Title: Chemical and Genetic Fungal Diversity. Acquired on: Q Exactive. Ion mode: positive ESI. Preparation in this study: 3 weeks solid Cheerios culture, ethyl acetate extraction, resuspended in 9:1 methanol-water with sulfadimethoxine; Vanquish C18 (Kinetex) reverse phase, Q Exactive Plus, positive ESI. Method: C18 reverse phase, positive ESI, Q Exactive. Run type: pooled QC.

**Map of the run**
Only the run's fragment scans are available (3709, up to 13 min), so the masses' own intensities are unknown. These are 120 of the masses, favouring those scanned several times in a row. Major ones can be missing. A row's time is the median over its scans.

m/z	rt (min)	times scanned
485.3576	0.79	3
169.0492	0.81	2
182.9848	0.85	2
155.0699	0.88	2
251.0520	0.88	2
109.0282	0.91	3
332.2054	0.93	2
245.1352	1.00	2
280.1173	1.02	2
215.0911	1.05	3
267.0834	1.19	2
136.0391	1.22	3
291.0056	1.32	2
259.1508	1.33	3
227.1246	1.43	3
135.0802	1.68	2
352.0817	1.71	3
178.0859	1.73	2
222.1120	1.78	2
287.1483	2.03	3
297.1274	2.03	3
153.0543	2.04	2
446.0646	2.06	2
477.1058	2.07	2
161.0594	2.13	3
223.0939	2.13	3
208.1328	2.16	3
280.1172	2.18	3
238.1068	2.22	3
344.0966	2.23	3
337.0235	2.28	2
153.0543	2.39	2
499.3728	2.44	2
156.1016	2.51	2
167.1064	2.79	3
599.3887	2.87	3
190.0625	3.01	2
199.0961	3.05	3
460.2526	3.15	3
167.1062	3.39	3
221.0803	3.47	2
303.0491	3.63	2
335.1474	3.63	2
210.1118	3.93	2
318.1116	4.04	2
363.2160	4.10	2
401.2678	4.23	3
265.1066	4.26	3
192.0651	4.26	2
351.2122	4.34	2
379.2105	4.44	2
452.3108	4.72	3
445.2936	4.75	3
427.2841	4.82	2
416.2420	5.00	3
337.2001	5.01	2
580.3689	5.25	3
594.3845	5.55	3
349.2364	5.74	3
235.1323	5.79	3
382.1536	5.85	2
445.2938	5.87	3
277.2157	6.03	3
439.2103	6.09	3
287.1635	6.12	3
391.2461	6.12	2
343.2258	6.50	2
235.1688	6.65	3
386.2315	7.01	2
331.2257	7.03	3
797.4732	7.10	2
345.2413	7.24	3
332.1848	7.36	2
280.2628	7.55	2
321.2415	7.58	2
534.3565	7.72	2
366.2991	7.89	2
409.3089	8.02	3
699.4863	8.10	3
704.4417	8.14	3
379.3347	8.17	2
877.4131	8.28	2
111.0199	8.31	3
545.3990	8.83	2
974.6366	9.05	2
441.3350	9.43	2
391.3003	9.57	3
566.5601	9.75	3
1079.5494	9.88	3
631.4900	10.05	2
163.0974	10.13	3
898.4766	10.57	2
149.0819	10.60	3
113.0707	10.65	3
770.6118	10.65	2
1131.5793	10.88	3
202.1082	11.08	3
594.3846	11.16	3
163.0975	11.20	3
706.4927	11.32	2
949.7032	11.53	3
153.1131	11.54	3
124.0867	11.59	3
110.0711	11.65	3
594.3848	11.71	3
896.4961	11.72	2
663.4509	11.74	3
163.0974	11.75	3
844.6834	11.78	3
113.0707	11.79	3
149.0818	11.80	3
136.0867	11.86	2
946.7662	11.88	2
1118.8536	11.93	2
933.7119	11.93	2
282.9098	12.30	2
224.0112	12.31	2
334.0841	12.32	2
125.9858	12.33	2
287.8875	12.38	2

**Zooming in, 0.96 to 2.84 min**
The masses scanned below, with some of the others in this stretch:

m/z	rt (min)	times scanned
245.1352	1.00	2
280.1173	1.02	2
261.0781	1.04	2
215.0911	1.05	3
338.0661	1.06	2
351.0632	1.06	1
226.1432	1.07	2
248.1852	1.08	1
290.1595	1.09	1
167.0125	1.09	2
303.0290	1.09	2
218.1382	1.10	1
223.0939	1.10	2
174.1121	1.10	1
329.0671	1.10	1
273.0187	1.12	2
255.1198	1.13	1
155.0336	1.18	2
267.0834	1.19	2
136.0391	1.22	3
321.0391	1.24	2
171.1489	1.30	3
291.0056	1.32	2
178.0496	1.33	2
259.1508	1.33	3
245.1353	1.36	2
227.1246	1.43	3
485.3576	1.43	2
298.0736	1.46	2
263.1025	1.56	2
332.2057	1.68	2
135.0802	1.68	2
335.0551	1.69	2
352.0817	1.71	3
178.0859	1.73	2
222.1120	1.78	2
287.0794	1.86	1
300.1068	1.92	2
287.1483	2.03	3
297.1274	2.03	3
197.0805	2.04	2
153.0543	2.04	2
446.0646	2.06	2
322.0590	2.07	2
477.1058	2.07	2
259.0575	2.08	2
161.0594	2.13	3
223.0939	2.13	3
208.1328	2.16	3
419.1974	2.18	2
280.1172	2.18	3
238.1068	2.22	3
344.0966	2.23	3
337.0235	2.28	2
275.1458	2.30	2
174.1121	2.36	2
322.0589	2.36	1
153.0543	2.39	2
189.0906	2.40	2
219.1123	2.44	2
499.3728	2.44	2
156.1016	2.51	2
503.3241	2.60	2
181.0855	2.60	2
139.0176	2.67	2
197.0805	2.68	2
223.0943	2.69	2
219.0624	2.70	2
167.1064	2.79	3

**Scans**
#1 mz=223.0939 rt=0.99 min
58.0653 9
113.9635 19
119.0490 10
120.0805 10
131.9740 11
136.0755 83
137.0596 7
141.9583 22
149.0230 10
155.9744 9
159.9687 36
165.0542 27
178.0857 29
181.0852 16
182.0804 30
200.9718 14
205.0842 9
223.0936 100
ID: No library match. No confident formula. Precursor loses H2O to 205.0842. Fragments with one fitting formula: 120.0805 C8H10N+, 58.0653 C3H8N+.

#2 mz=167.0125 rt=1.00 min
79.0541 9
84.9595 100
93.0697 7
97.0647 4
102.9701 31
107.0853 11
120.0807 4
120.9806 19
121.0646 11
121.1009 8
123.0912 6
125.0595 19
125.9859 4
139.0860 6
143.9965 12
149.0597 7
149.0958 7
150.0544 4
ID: Probably not a sample metabolite as such: calcium adduct ion, CaC5H7N2O2+. This scan alone may not settle the call.

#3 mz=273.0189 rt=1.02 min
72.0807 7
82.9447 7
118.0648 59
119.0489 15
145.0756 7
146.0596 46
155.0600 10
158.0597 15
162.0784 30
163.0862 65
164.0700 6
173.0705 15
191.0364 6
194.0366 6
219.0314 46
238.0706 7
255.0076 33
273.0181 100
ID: C11H11Cl2N2O2+; most likely C11H10Cl2N2O2 as [M+H]+. No structure assigned.

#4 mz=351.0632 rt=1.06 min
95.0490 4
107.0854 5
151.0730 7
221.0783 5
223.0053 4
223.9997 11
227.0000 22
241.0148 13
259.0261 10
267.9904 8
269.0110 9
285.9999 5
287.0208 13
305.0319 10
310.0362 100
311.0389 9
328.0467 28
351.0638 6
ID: Probably not a sample metabolite as such: iron adduct ion, FeC14H19N2O5+.

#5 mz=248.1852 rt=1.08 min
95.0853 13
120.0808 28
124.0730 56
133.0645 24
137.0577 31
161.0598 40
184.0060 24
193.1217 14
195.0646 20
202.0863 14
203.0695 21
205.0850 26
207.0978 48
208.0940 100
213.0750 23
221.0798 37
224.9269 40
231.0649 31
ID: Ion formula probably C12H26NO4+. This scan alone may not settle the call. Much of the strong signal is not assigned to this ion.

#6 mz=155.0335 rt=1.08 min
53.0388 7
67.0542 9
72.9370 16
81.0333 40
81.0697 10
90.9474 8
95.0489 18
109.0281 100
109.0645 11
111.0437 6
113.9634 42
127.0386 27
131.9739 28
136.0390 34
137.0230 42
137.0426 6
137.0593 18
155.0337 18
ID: C7H7O4+; most likely C7H6O4 as [M+H]+. No structure assigned.

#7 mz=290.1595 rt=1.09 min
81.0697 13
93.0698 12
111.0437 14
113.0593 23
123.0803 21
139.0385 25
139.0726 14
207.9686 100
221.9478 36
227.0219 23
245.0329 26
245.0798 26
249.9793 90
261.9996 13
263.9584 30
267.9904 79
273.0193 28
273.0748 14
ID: Ion formula C13H24NO6+; adduct and structure open. This scan alone may not settle the call. Much of the strong signal is not assigned to this ion.

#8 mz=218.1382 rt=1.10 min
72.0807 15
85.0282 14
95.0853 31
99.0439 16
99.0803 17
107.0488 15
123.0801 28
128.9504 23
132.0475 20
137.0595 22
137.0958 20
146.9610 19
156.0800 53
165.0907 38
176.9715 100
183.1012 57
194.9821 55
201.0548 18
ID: C10H20NO4+; most likely C10H16O4 as [M+NH4]+. No structure assigned.

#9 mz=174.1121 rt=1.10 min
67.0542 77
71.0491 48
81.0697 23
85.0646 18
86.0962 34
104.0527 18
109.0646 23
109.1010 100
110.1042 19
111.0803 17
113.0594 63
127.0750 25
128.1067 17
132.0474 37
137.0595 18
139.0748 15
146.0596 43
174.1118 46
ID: Ion formula C8H16NO3+; adduct and structure open.

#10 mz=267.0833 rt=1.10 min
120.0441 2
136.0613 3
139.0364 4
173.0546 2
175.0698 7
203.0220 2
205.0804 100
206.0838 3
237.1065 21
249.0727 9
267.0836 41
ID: Ion formula C11H16NaO6+; adduct and structure open. Another ion of the same compound would help confirm this. Much of the strong signal is not assigned to this ion.

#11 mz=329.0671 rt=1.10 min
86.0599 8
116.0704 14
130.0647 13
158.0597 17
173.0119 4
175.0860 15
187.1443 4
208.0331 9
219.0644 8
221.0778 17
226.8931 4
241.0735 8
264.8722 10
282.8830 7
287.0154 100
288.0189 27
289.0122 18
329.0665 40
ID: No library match. No confident formula. Fragments with one fitting formula: 130.0647 C9H8N+, 116.0704 C5H10NO2+, 86.0599 C4H8NO+.

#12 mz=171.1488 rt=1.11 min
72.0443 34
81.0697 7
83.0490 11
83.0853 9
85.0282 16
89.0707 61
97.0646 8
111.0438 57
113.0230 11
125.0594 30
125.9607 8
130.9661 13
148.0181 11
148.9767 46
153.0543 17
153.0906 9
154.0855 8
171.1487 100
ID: Ion formula probably C9H19N2O+.

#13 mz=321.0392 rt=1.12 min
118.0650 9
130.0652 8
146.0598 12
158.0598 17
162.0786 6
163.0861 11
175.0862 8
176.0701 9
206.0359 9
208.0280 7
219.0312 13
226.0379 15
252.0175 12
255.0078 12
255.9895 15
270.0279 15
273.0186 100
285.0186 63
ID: [M+H]+ of C12H14Cl2N2O4; a weak lead is NC(=O)c1ccc(C(O)C(CO)NC(=O)C(Cl)Cl)cc1 or something close to it.
Candidates for C12H14Cl2N2O4 [M+H]+, with the chance of each: NC(=O)c1ccc(C(O)C(CO)NC(=O)C(Cl)Cl)cc1 0.36; O=CNc1ccc(C(O)C(CO)NC(=O)C(Cl)Cl)cc1 (in silico) 0.03; not listed 0.61

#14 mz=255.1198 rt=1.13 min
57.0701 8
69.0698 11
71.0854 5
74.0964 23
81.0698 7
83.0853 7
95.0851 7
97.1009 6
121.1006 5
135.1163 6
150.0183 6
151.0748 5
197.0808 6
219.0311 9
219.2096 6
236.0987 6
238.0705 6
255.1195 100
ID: Ion formula probably C11H20NaO5+. This spectrum alone may not be enough to confirm it.

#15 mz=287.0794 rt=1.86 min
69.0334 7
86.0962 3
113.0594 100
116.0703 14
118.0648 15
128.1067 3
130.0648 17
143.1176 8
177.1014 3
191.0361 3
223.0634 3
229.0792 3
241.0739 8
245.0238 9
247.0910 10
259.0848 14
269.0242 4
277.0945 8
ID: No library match. Candidate ion formulas, none certain: C12H16ClN2O4+, score 0.09. Precursor loses CO to 259.0848. Fragments with one fitting formula: 143.1176 C7H15N2O+, 130.0648 C9H8N+, 118.0648 C8H8N+, 116.0703 C5H10NO2+, 113.0594 C6H9O2+.

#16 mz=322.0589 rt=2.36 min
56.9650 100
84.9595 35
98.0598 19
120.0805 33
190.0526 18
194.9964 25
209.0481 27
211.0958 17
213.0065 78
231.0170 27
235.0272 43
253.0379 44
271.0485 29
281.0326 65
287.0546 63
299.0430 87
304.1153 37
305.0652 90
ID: Probably not a sample metabolite as such: calcium adduct ion, CaC13H16NO6+.

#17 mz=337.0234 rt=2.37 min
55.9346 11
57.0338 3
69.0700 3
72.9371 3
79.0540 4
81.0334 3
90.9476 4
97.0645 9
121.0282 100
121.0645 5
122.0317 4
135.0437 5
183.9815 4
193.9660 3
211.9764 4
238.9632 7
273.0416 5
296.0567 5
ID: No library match. No confident formula. Fragments with one fitting formula: 121.0645 C8H9O+, 97.0645 C6H9O+.

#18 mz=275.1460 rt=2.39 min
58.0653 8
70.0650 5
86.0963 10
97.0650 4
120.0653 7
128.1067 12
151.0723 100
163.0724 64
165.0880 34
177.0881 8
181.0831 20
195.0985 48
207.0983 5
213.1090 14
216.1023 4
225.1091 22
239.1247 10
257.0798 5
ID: Ion formula probably C9H19N6O4+.
Candidates for C9H18N6O4 [M+H]+, with the chance of each: COCN(CO)c1nc(N)nc(N(CO)COC)n1 (in silico) 0.09; COCN(COC)c1nc(N)nc(N(CO)CO)n1 0.07; COCNc1nc(NCOC)nc(N(CO)CO)n1 0.04; not listed 0.80

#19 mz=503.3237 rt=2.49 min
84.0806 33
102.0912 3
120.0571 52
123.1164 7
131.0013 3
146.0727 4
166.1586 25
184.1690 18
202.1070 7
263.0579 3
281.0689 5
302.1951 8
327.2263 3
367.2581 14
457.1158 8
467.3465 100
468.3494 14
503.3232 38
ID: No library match. No confident formula. Precursor loses HCl to 467.3465. Fragments with one fitting formula: 166.1586 C11H20N+, 123.1164 C9H15+, 84.0806 C5H10N+.

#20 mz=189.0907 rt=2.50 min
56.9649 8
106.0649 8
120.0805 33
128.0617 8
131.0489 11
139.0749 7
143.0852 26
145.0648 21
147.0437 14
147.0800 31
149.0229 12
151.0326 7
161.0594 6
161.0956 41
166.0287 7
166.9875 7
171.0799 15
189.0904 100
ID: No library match. No confident formula. Precursor loses H2O to 171.0799, CO to 161.0956, C2H2O to 147.0800, CH2O2 to 143.0852. Fragments with one fitting formula: 143.0852 C11H11+, 120.0805 C8H10N+.

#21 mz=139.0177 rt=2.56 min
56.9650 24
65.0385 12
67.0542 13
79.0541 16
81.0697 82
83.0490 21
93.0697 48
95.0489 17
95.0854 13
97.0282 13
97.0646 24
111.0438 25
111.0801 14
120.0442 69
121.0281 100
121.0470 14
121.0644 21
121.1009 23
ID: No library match. No confident formula. Fragments with one fitting formula: 65.0385 C5H5+.

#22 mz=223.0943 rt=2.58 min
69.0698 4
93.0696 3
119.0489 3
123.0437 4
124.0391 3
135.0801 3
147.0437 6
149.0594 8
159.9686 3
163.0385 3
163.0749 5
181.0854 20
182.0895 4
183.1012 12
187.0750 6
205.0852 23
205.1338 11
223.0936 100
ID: Ion formula probably C10H16NaO4+. This scan alone may not settle the call.

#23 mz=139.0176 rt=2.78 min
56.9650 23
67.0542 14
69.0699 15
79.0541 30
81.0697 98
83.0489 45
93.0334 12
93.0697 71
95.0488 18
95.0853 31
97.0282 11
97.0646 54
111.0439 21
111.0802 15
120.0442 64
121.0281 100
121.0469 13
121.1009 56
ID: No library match. No confident formula.

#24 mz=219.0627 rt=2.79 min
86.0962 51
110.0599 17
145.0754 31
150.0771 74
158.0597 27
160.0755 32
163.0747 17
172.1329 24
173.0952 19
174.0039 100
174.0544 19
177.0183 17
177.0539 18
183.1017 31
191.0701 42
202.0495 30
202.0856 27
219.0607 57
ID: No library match. No confident formula. Precursor loses C2H7N to 174.0039. Fragments with one fitting formula: 145.0754 C9H9N2+, 110.0599 C6H8NO+, 86.0962 C5H12N+.

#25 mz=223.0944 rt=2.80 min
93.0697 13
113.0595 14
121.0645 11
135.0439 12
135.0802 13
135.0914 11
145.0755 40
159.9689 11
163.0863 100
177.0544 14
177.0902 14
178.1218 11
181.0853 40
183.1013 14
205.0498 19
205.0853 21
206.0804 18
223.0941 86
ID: Ion formula probably C10H16NaO4+. This scan alone may not settle the call.

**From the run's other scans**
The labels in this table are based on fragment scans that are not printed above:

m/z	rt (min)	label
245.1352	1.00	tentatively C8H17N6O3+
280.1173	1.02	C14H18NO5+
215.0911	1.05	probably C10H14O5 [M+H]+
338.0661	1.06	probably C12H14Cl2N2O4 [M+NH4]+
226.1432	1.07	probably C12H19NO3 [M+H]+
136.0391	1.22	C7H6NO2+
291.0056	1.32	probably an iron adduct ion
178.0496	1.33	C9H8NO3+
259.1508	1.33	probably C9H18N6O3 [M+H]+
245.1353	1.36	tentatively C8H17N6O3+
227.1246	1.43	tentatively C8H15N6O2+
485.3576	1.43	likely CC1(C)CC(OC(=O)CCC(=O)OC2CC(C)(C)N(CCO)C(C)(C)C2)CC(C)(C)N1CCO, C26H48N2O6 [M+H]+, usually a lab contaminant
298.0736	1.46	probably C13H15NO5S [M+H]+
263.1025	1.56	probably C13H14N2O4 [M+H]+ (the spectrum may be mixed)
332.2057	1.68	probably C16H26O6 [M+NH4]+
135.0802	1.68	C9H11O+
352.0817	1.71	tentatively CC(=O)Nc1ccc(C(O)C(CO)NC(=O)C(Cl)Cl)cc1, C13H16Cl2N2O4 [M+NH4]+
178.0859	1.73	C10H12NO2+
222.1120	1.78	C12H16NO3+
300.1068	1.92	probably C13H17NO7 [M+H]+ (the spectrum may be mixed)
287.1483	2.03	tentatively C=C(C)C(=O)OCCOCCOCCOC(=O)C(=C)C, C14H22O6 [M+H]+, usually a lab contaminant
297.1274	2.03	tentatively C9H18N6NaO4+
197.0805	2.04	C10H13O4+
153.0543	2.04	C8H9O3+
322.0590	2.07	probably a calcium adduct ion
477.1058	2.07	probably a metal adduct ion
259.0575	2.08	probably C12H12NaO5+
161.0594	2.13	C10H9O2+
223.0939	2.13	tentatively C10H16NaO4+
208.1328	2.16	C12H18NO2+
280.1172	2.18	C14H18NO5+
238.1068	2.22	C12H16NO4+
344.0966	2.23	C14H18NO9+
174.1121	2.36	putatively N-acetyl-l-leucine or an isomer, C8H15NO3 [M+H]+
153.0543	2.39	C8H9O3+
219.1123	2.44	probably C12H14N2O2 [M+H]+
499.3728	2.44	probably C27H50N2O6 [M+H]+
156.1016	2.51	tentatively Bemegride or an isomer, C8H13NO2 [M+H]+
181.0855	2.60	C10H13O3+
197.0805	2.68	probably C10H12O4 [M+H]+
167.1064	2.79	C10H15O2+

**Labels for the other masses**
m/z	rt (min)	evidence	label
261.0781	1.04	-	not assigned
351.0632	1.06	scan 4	probably an iron adduct ion
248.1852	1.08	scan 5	tentatively C12H26NO4+ (the spectrum may be mixed)
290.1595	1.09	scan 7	probably C13H24NO6+ (the spectrum may be mixed)
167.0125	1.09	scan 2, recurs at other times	probably a calcium adduct ion (perhaps background, or a peak's tail)
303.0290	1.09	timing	probably [M+H-H2O]+ of the molecule that gives 338.0661 (C12H14Cl2N2O4)
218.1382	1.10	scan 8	probably C10H16O4 [M+NH4]+
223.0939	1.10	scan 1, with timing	probably [M+Na]+ of the molecule that gives 218.1382 (C10H16O4)
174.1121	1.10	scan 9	C8H16NO3+
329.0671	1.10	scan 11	not assigned
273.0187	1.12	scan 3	probably C11H10Cl2N2O2 [M+H]+
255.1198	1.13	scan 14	tentatively C11H20NaO5+
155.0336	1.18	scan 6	probably C7H6O4 [M+H]+
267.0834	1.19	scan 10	probably C11H16NaO6+ (the spectrum may be mixed)
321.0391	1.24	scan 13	tentatively NC(=O)c1ccc(C(O)C(CO)NC(=O)C(Cl)Cl)cc1 or an isomer, C12H14Cl2N2O4 [M+H]+
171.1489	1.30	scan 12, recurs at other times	tentatively C9H19N2O+ (perhaps background, or a peak's tail)
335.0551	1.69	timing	probably [M+H]+ of the molecule that gives 352.0817 (tentatively CC(=O)Nc1ccc(C(O)C(CO)NC(=O)C(Cl)Cl)cc1)
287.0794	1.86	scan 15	not assigned
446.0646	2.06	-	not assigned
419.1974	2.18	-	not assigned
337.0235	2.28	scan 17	not assigned
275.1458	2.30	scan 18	tentatively C9H19N6O4+
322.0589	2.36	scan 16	probably a calcium adduct ion
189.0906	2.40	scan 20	not assigned
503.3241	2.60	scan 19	not assigned
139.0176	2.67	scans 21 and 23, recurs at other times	not assigned (perhaps background, or a peak's tail)
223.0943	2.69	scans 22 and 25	tentatively C10H16NaO4+
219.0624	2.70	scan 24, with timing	probably [M+Na]+ of the molecule that gives 197.0805 (C10H12O4)

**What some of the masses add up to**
- At 1.06 min, 2 masses probably come from one molecule, C12H14Cl2N2O4: 338.0661 [M+NH4]+ and 303.0290 [M+H-H2O]+.
- At 1.10 min, 2 masses probably come from one molecule, C10H16O4: 218.1382 [M+NH4]+ and 223.0939 [M+Na]+.
- At 1.71 min, 2 masses probably come from one molecule, tentatively CC(=O)Nc1ccc(C(O)C(CO)NC(=O)C(Cl)Cl)cc1 (C13H16Cl2N2O4): 352.0817 [M+NH4]+ and 335.0551 [M+H]+.
- At 2.68 min, 2 masses probably come from one molecule, C10H12O4: 197.0805 [M+H]+ and 219.0624 [M+Na]+.